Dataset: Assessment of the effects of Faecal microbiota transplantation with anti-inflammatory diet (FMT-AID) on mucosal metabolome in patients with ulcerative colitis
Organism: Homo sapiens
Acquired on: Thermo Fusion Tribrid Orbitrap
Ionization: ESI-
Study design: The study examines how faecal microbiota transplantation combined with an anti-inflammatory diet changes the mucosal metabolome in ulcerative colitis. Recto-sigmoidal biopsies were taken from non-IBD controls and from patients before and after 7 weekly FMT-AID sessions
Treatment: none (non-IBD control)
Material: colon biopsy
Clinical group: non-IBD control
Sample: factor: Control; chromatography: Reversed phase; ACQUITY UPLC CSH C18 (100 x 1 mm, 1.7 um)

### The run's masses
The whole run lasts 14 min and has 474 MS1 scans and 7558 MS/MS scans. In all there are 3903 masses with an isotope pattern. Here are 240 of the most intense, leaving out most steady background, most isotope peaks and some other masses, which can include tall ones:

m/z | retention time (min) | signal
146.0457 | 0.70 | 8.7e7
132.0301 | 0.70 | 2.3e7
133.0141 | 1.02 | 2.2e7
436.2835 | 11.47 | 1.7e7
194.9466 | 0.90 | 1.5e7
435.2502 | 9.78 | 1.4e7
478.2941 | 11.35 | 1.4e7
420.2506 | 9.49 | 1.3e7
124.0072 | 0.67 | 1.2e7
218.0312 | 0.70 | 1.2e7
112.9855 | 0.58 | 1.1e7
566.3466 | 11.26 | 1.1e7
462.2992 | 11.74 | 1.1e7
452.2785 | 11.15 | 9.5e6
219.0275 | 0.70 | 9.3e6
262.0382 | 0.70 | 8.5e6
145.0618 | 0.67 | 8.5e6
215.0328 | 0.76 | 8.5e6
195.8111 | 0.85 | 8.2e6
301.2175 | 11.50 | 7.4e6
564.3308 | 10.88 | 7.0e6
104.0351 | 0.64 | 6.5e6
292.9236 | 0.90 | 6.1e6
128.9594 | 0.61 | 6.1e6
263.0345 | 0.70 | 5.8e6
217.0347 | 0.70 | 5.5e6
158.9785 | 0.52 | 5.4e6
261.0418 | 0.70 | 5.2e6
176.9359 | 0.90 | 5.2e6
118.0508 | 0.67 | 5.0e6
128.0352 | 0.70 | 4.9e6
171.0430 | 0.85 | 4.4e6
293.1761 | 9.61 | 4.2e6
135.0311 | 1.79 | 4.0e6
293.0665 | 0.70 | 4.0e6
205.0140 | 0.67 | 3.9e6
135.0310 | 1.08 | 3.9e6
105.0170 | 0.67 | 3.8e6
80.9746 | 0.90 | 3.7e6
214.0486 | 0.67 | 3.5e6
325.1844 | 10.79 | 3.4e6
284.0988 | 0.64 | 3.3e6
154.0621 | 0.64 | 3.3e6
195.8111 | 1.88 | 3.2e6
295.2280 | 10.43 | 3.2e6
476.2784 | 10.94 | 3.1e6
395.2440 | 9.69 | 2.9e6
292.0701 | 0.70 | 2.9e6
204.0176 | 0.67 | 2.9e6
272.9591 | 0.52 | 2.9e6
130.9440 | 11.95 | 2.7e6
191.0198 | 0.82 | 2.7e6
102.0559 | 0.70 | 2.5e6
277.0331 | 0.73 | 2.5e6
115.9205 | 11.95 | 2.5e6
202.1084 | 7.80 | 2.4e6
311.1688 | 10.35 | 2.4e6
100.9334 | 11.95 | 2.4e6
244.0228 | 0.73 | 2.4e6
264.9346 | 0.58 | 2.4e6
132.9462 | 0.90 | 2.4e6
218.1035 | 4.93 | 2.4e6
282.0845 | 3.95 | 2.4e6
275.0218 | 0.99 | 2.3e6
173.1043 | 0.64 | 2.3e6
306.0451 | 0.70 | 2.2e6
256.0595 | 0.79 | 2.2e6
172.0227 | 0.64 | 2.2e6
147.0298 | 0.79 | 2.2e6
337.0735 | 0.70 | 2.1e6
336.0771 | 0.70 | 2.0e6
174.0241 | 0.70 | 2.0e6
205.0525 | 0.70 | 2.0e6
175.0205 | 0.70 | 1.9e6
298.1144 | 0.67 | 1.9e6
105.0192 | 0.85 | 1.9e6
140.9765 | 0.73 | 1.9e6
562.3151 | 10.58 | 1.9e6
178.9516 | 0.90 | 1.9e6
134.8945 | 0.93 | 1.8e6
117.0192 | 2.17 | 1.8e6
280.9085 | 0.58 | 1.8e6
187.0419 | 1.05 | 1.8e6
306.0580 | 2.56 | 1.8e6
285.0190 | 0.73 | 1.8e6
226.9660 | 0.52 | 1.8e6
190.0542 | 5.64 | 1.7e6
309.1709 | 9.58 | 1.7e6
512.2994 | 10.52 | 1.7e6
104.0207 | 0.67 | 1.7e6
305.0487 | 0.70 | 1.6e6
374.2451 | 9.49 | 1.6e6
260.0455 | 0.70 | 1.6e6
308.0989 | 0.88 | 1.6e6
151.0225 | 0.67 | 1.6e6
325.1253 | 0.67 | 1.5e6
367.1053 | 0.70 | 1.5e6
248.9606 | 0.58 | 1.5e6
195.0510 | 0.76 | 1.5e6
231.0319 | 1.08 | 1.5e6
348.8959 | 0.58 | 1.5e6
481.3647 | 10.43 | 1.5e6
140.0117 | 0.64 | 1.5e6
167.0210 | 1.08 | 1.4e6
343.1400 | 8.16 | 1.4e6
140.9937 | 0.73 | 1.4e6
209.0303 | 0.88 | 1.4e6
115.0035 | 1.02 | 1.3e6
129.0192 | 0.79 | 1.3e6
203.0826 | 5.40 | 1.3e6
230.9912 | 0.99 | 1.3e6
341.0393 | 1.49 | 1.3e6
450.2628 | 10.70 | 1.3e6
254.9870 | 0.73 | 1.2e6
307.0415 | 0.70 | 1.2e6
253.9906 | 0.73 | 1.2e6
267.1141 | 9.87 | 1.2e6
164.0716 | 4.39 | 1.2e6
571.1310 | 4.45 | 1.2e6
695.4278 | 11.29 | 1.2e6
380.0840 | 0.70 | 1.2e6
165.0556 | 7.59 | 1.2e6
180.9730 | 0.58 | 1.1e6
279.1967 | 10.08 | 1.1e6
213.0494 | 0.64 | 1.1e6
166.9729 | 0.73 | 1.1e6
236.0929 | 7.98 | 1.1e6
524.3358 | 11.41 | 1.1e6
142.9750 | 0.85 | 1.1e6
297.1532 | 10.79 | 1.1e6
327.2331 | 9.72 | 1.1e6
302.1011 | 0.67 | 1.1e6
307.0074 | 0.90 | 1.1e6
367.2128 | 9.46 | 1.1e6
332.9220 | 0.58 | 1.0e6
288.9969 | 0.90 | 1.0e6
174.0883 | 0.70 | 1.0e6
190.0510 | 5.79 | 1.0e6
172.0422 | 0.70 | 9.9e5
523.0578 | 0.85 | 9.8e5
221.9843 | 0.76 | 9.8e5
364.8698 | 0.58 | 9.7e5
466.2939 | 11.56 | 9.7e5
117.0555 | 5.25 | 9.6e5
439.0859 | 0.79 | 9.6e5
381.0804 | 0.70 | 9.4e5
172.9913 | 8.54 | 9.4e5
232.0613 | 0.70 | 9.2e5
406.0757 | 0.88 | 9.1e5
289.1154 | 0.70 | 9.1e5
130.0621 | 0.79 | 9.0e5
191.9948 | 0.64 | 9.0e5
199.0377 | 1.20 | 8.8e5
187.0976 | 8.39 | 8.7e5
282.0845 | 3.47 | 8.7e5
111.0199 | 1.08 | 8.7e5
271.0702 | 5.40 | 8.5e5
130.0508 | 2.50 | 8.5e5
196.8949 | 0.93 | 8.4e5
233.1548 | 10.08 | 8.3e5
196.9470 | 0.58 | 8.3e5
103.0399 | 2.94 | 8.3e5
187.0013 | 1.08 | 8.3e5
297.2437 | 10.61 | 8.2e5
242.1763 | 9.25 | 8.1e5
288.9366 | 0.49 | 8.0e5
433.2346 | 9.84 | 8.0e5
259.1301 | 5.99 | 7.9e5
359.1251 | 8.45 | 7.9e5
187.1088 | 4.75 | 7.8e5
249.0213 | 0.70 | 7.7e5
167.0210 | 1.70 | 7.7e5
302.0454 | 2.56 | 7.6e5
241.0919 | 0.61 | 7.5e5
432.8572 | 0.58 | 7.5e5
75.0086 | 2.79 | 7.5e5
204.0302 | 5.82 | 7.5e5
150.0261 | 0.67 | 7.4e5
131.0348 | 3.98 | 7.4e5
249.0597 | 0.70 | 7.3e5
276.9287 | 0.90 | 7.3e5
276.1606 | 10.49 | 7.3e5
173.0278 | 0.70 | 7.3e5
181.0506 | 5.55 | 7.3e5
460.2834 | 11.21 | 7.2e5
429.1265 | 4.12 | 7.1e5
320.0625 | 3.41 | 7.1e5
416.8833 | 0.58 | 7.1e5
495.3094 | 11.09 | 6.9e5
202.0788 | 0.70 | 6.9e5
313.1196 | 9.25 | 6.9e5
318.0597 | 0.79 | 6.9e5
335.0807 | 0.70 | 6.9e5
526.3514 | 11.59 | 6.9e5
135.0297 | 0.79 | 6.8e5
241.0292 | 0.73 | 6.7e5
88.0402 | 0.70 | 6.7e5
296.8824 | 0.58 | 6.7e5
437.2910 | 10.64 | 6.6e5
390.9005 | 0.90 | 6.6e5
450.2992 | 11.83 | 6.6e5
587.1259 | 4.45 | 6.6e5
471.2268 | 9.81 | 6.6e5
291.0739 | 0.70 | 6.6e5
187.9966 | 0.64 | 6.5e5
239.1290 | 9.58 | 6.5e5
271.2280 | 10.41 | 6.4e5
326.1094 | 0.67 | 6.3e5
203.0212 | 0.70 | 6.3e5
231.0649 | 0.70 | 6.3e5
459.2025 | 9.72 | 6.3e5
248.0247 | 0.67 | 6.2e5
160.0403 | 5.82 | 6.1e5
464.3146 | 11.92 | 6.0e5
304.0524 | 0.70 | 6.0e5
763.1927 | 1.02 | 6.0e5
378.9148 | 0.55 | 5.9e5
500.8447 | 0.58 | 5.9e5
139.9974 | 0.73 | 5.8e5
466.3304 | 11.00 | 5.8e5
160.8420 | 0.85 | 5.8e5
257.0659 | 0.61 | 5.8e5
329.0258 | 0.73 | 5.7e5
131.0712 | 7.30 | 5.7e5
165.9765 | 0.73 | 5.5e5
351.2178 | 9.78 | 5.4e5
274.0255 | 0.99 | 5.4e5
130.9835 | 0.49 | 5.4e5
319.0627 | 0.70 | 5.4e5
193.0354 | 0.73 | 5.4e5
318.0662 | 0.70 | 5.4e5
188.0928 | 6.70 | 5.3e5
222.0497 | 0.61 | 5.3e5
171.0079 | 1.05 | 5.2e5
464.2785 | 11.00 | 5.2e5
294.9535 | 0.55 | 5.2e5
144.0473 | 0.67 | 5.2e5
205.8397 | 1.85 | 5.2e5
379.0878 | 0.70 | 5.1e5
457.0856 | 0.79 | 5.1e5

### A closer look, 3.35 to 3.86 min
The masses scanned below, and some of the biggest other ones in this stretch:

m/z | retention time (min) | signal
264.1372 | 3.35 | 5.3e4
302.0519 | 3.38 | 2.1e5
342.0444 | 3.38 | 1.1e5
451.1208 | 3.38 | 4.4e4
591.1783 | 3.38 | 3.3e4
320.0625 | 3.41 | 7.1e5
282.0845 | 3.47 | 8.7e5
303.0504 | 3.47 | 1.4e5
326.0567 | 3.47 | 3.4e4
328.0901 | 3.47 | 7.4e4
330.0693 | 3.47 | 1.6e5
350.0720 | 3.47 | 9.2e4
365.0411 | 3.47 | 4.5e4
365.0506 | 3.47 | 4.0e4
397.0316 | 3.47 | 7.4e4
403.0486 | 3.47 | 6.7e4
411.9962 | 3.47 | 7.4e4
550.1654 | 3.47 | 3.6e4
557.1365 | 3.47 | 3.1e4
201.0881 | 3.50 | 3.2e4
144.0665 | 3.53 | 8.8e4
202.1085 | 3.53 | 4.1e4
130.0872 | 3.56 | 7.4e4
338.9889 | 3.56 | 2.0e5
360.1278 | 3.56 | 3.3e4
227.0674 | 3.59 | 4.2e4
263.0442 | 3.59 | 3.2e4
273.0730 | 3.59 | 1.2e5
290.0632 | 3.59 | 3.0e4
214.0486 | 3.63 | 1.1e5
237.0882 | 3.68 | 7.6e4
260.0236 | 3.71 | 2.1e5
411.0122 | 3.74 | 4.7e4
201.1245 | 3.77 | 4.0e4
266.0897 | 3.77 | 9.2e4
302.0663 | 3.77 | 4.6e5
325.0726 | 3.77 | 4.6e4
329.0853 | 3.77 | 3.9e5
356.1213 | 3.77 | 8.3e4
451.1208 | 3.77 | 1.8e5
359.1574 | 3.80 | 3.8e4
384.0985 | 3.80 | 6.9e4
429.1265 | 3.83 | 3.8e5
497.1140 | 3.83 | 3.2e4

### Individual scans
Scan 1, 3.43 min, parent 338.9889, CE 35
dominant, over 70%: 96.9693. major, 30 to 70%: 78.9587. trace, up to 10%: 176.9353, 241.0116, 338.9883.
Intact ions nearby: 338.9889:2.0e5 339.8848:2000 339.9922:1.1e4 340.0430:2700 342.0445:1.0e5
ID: C6H13O12P2-; most likely C6H14O12P2 as [M-H]-. No structure assigned. Likely class: Organooxygen compounds.
Assigned peaks: 338.9883: C6H13O12P2- (precursor); 241.0116: C6H10O8P- (H3PO4 lost); 96.9693: H2O4P-; 78.9587: O3P-

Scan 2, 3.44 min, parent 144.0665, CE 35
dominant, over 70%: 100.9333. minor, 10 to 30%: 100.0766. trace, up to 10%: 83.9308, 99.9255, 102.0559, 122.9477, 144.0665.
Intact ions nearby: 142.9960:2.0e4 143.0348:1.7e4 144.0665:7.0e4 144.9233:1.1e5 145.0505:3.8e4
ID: Tentative composition C6H10NO3-. Some main peaks are unassigned, so the spectrum may be mixed.

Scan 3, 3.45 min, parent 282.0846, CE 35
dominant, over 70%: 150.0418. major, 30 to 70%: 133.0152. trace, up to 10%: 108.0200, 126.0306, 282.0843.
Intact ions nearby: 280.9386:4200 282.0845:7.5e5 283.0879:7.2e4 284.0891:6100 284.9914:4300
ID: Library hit: Guanosine; C10H13N5O5; [M-H]-; N=c1nc(O)c2ncn(C3OC(CO)C(O)C3O)c2[nH]1. Belongs to Purine nucleosides.
Assigned peaks: 282.0843: C10H12N5O5- (precursor); 150.0418: C5H4N5O- from *n1cnc2c(O)nc(=N)[nH]c21; 126.0306: C4H4N3O2- (C6H8N2O3 lost); 108.0200: C4H2N3O- (C6H10N2O4 lost)

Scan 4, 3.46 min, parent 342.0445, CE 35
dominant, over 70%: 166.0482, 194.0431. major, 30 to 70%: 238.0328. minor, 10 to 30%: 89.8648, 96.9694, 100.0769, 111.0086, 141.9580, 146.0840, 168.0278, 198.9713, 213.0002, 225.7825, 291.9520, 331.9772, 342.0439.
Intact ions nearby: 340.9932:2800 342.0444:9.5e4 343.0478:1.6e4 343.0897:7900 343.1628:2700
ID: C11H13NNaO10-; most likely C11H15NO10 as [M+Na-2H]-. No structure assigned. Likely class: Carboxylic acids and derivatives. Another ion of the same compound would help confirm this.
Assigned peaks: 342.0439: C11H13NNaO10- (precursor); 238.0328: C8H9NNaO6- (C3H4O4 lost); 194.0431: C7H9NNaO4- (C4H4O6 lost); 168.0278: C5H7NNaO4- (C6H6O6 lost); 166.0482: C6H9NNaO3- (C5H4O7 lost); 111.0086: C5H3O3-; 100.0769: C5H10NO-

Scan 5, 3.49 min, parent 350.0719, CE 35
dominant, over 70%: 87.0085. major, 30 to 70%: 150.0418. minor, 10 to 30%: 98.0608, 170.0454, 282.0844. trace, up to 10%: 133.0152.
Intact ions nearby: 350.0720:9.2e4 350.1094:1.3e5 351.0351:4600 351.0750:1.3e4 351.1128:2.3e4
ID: Appears at about the same time as scan 3, and together they fit one molecule, C10H13N5O5, as [M-H]- there and [M-H+HCOONa]- here. That would make the ion C11H13N5NaO7-.
Assigned peaks: 282.0844: C10H12N5O5- (CHNaO2 lost); 150.0418: C5H4N5O-; 98.0608: C5H8NO-; 87.0085: C3H3O3-

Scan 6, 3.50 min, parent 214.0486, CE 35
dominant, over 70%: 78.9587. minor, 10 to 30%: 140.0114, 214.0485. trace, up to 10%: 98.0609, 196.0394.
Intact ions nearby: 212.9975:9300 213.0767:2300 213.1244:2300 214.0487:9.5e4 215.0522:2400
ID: Ion formula C5H13NO6P-; adduct and structure open.
Assigned peaks: 214.0485: C5H13NO6P- (precursor); 140.0114: C2H7NO4P- (C3H6O2 lost); 98.0609: C5H8NO-; 78.9587: O3P- (C5H13NO3 lost)

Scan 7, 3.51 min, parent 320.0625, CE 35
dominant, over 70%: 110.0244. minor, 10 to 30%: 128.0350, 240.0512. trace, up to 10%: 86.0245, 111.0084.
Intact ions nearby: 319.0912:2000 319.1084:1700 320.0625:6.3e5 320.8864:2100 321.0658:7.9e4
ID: Elutes with scan 4, and the two masses fit one molecule, C11H15NO10, as [M+Na-2H]- there and [M-H]- here. That would make the ion C11H14NO10-.
Structure candidates for C11H15NO10 [M-H]-, most likely first: 47% O=C(O)CCC(NC(=O)CC(O)(CC(=O)O)C(=O)O)C(=O)O; 30% O=C(O)CCC(NC(=O)C(O)(CC(=O)O)CC(=O)O)C(=O)O; 23% none of these
Assigned peaks: 240.0512: C10H10NO6- (CH4O4 lost); 128.0350: C5H6NO3- (C6H8O7 lost); 111.0084: C5H3O3-; 110.0244: C5H4NO2-; 86.0245: C3H4NO2-

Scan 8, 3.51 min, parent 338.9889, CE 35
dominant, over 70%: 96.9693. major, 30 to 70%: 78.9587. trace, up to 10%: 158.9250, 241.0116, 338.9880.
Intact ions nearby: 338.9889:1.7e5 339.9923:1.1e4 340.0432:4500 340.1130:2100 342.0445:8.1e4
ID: C6H13O12P2-; most likely C6H14O12P2 as [M-H]-. No structure assigned. Likely class: Organooxygen compounds.
Assigned peaks: 338.9880: C6H13O12P2- (precursor); 241.0116: C6H10O8P- (H3PO4 lost); 96.9693: H2O4P-; 78.9587: O3P-

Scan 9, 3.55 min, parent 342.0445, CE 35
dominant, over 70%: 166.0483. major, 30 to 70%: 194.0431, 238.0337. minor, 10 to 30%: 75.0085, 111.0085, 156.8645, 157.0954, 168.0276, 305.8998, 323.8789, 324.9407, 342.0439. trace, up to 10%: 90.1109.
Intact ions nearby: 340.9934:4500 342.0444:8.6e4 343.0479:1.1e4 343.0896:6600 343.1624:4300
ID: C11H13NNaO10-; most likely C11H15NO10 as [M+Na-2H]-. No structure assigned. Likely class: Carboxylic acids and derivatives. Another ion of the same compound would help confirm this.
Assigned peaks: 342.0439: C11H13NNaO10- (precursor); 238.0337: C8H9NNaO6- (C3H4O4 lost); 194.0431: C7H9NNaO4- (C4H4O6 lost); 168.0276: C5H7NNaO4- (C6H6O6 lost); 166.0483: C6H9NNaO3- (C5H4O7 lost); 111.0085: C5H3O3-; 75.0085: C2H3O3-

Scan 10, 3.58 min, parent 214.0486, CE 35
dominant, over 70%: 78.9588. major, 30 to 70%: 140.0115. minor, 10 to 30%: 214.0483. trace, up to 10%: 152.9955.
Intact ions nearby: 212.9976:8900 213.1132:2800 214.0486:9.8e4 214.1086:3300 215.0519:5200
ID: Ion formula C5H13NO6P-; adduct and structure open. Likely class: Glycerophospholipids.
Assigned peaks: 214.0483: C5H13NO6P- (precursor); 152.9955: C3H6O5P- (C2H7NO lost); 140.0115: C2H7NO4P- (C3H6O2 lost); 78.9588: O3P- (C5H13NO3 lost)

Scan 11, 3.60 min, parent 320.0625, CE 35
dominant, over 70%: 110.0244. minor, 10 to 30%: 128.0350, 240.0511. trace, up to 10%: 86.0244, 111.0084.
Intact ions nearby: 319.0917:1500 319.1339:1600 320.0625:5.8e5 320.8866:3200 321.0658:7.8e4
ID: Appears at about the same time as scan 4, and together they fit one molecule, C11H15NO10, as [M+Na-2H]- there and [M-H]- here. That would make the ion C11H14NO10-.
Structure candidates for C11H15NO10 [M-H]-, most likely first: 47% O=C(O)CCC(NC(=O)CC(O)(CC(=O)O)C(=O)O)C(=O)O; 30% O=C(O)CCC(NC(=O)C(O)(CC(=O)O)CC(=O)O)C(=O)O; 23% none of these
Assigned peaks: 240.0511: C10H10NO6- (CH4O4 lost); 128.0350: C5H6NO3- (C6H8O7 lost); 111.0084: C5H3O3-; 110.0244: C5H4NO2-; 86.0244: C3H4NO2-

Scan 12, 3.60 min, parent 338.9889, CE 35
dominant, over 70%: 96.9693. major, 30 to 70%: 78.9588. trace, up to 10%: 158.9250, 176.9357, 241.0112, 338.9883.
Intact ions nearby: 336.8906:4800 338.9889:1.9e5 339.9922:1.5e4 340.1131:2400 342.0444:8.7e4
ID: C6H13O12P2-; most likely C6H14O12P2 as [M-H]-. No structure assigned. Likely class: Organooxygen compounds.
Assigned peaks: 338.9883: C6H13O12P2- (precursor); 241.0112: C6H10O8P- (H3PO4 lost); 96.9693: H2O4P-; 78.9588: O3P-

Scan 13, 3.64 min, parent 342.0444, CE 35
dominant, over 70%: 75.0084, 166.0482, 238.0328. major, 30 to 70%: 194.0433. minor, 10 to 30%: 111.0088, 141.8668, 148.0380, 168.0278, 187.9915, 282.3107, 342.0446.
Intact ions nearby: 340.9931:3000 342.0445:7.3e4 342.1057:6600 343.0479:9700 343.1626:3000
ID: C11H13NNaO10-; most likely C11H15NO10 as [M+Na-2H]-. No structure assigned. Likely class: Carboxylic acids and derivatives. Another ion of the same compound would help confirm this.
Assigned peaks: 342.0446: C11H13NNaO10- (precursor); 238.0328: C8H9NNaO6- (C3H4O4 lost); 194.0433: C7H9NNaO4- (C4H4O6 lost); 168.0278: C5H7NNaO4- (C6H6O6 lost); 166.0482: C6H9NNaO3- (C5H4O7 lost); 148.0380: C6H7NNaO2- (C5H6O8 lost); 111.0088: C5H3O3-; 75.0084: C2H3O3-

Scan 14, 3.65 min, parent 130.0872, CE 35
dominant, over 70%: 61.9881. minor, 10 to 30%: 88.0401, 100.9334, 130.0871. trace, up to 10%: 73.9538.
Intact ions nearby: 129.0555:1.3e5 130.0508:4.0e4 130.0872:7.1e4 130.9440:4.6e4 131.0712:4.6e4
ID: Tentative composition C6H12NO2-. The call may need more than this one scan. Some main peaks are unassigned, so the spectrum may be mixed. The spectrum may be mixed.

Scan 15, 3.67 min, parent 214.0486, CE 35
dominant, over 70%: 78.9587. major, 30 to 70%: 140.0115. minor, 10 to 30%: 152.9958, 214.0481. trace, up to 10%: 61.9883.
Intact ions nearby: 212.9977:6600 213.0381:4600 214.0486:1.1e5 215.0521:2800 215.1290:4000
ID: Ion formula C5H13NO6P-; adduct and structure open. Likely class: Glycerophospholipids.
Assigned peaks: 214.0481: C5H13NO6P- (precursor); 152.9958: C3H6O5P- (C2H7NO lost); 140.0115: C2H7NO4P- (C3H6O2 lost); 78.9587: O3P- (C5H13NO3 lost)

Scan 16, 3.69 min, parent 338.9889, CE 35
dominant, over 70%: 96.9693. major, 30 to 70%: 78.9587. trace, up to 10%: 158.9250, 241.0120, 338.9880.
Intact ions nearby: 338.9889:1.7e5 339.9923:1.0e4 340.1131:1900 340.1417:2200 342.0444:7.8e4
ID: C6H13O12P2-; most likely C6H14O12P2 as [M-H]-. No structure assigned. Likely class: Organooxygen compounds.
Assigned peaks: 338.9880: C6H13O12P2- (precursor); 241.0120: C6H10O8P- (H3PO4 lost); 96.9693: H2O4P-; 78.9587: O3P-

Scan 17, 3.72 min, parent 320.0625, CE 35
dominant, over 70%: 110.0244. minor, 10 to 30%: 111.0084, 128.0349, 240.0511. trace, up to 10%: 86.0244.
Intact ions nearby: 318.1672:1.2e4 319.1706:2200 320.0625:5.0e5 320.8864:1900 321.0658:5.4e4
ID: This mass peaks at the same time as that of scan 4, and together they fit one molecule, C11H15NO10, as [M+Na-2H]- there and [M-H]- here. That would make the ion C11H14NO10-.
Structure candidates for C11H15NO10 [M-H]-, most likely first: 47% O=C(O)CCC(NC(=O)CC(O)(CC(=O)O)C(=O)O)C(=O)O; 30% O=C(O)CCC(NC(=O)C(O)(CC(=O)O)CC(=O)O)C(=O)O; 23% none of these
Assigned peaks: 240.0511: C10H10NO6- (CH4O4 lost); 128.0349: C5H6NO3- (C6H8O7 lost); 111.0084: C5H3O3-; 110.0244: C5H4NO2-; 86.0244: C3H4NO2-

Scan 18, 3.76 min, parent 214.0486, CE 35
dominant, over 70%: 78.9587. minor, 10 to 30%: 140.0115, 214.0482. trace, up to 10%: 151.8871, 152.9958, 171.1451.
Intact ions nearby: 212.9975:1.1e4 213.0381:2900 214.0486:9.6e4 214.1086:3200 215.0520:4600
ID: Ion formula C5H13NO6P-; adduct and structure open. Likely class: Glycerophospholipids.
Assigned peaks: 214.0482: C5H13NO6P- (precursor); 152.9958: C3H6O5P- (C2H7NO lost); 140.0115: C2H7NO4P- (C3H6O2 lost); 78.9587: O3P- (C5H13NO3 lost)

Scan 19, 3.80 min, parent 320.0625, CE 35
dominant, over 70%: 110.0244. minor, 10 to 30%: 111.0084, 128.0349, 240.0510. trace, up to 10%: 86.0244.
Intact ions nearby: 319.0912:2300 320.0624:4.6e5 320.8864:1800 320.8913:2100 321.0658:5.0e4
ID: This mass peaks at the same time as that of scan 4, and the two masses fit one molecule, C11H15NO10, as [M+Na-2H]- there and [M-H]- here. So this ion is probably C11H14NO10-.
Structure candidates for C11H15NO10 [M-H]-, most likely first: 47% O=C(O)CCC(NC(=O)CC(O)(CC(=O)O)C(=O)O)C(=O)O; 30% O=C(O)CCC(NC(=O)C(O)(CC(=O)O)CC(=O)O)C(=O)O; 23% none of these
Assigned peaks: 240.0510: C10H10NO6- (CH4O4 lost); 128.0349: C5H6NO3- (C6H8O7 lost); 111.0084: C5H3O3-; 110.0244: C5H4NO2-; 86.0244: C3H4NO2-

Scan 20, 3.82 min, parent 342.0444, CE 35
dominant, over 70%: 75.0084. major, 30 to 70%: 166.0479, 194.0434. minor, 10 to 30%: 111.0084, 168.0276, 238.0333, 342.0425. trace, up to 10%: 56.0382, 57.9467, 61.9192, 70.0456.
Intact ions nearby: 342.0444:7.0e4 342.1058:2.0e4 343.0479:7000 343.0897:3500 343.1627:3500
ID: C11H13NNaO10-; most likely C11H15NO10 as [M+Na-2H]-. No structure assigned. Likely class: Carboxylic acids and derivatives. Another ion of the same compound would help confirm this.
Assigned peaks: 342.0425: C11H13NNaO10- (precursor); 238.0333: C8H9NNaO6- (C3H4O4 lost); 194.0434: C7H9NNaO4- (C4H4O6 lost); 168.0276: C5H7NNaO4- (C6H6O6 lost); 166.0479: C6H9NNaO3- (C5H4O7 lost); 111.0084: C5H3O3-; 75.0084: C2H3O3-

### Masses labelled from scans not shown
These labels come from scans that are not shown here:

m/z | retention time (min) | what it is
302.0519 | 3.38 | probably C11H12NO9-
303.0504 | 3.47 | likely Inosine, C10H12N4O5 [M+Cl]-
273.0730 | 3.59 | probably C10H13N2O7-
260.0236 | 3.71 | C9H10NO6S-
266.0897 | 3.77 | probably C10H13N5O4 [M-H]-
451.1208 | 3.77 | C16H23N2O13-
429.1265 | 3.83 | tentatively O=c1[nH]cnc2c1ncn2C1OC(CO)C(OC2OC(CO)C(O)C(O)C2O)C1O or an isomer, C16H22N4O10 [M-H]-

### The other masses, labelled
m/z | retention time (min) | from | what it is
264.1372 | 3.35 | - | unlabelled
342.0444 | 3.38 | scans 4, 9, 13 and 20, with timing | probably [M+Na-2H]- of the molecule that gives 320.0625 (C11H15NO10)
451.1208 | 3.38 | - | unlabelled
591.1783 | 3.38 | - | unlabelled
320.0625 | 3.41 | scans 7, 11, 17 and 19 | probably C11H15NO10 [M-H]-
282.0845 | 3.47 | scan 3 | putatively Guanosine, C10H13N5O5 [M-H]-
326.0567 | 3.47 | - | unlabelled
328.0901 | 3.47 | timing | probably [M+HCOO]- of the molecule that gives 282.0845 (putatively Guanosine)
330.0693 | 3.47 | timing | probably [M+NO3]- of the molecule that gives 303.0504 (likely Inosine)
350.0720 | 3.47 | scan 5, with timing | probably [M-H+HCOONa]- of the molecule that gives 282.0845 (putatively Guanosine)
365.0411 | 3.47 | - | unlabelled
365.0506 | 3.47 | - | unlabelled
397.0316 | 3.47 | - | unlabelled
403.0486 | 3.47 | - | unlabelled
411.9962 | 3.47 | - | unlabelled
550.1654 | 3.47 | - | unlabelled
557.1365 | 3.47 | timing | probably [2M+Na-2H]- of the molecule that gives 303.0504 (likely Inosine)
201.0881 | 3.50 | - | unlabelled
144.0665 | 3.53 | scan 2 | tentatively C6H10NO3- (the spectrum may be mixed)
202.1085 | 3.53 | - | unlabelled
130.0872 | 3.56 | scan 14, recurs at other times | tentatively C6H12NO2- (the spectrum may be mixed) (perhaps background, or a peak's tail)
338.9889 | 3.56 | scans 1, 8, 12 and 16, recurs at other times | probably C6H14O12P2 [M-H]- (perhaps background, or a peak's tail)
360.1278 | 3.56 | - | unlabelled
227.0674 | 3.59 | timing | probably [M-H]- of the molecule that gives 273.0730 (C9H12N2O5)
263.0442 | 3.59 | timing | probably [M+Cl]- of the molecule that gives 273.0730 (C9H12N2O5)
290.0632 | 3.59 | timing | probably [M+NO3]- of the molecule that gives 273.0730 (C9H12N2O5)
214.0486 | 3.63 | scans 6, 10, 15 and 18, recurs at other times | C5H13NO6P- (perhaps background, or a peak's tail)
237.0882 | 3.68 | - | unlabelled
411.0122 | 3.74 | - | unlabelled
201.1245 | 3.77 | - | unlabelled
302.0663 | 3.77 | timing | probably [M+Cl]- of the molecule that gives 266.0897 (C10H13N5O4)
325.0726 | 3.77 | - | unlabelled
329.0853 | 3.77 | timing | probably [M+NO3]- of the molecule that gives 266.0897 (C10H13N5O4)
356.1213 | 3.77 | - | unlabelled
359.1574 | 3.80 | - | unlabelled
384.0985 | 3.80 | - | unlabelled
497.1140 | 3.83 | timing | probably [M-H+HCOONa]- of the molecule that gives 429.1265 (C16H22N4O10)

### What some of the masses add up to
- At 3.41 min, 2 masses probably come from one molecule, C11H15NO10: 320.0625 [M-H]- and 342.0444 [M+Na-2H]-.
- At 3.47 min, 3 masses probably come from one molecule, putatively Guanosine (C10H13N5O5): 282.0845 [M-H]-, 328.0901 [M+HCOO]- and 350.0720 [M-H+HCOONa]-.
- At 3.47 min, 3 masses probably come from one molecule, likely Inosine (C10H12N4O5): 303.0504 [M+Cl]-, 330.0693 [M+NO3]- and 557.1365 [2M+Na-2H]-.
- At 3.59 min, 4 masses probably come from one molecule, C9H12N2O5: 273.0730 [M+HCOO]-, 227.0674 [M-H]-, 263.0442 [M+Cl]- and 290.0632 [M+NO3]-.
- At 3.77 min, 3 masses probably come from one molecule, C10H13N5O4: 266.0897 [M-H]-, 302.0663 [M+Cl]- and 329.0853 [M+NO3]-.
- At 3.83 min, 2 masses probably come from one molecule, tentatively O=c1[nH]cnc2c1ncn2C1OC(CO)C(OC2OC(CO)C(O)C(O)C2O)C1O or an isomer (C16H22N4O10): 429.1265 [M-H]- and 497.1140 [M-H+HCOONa]-.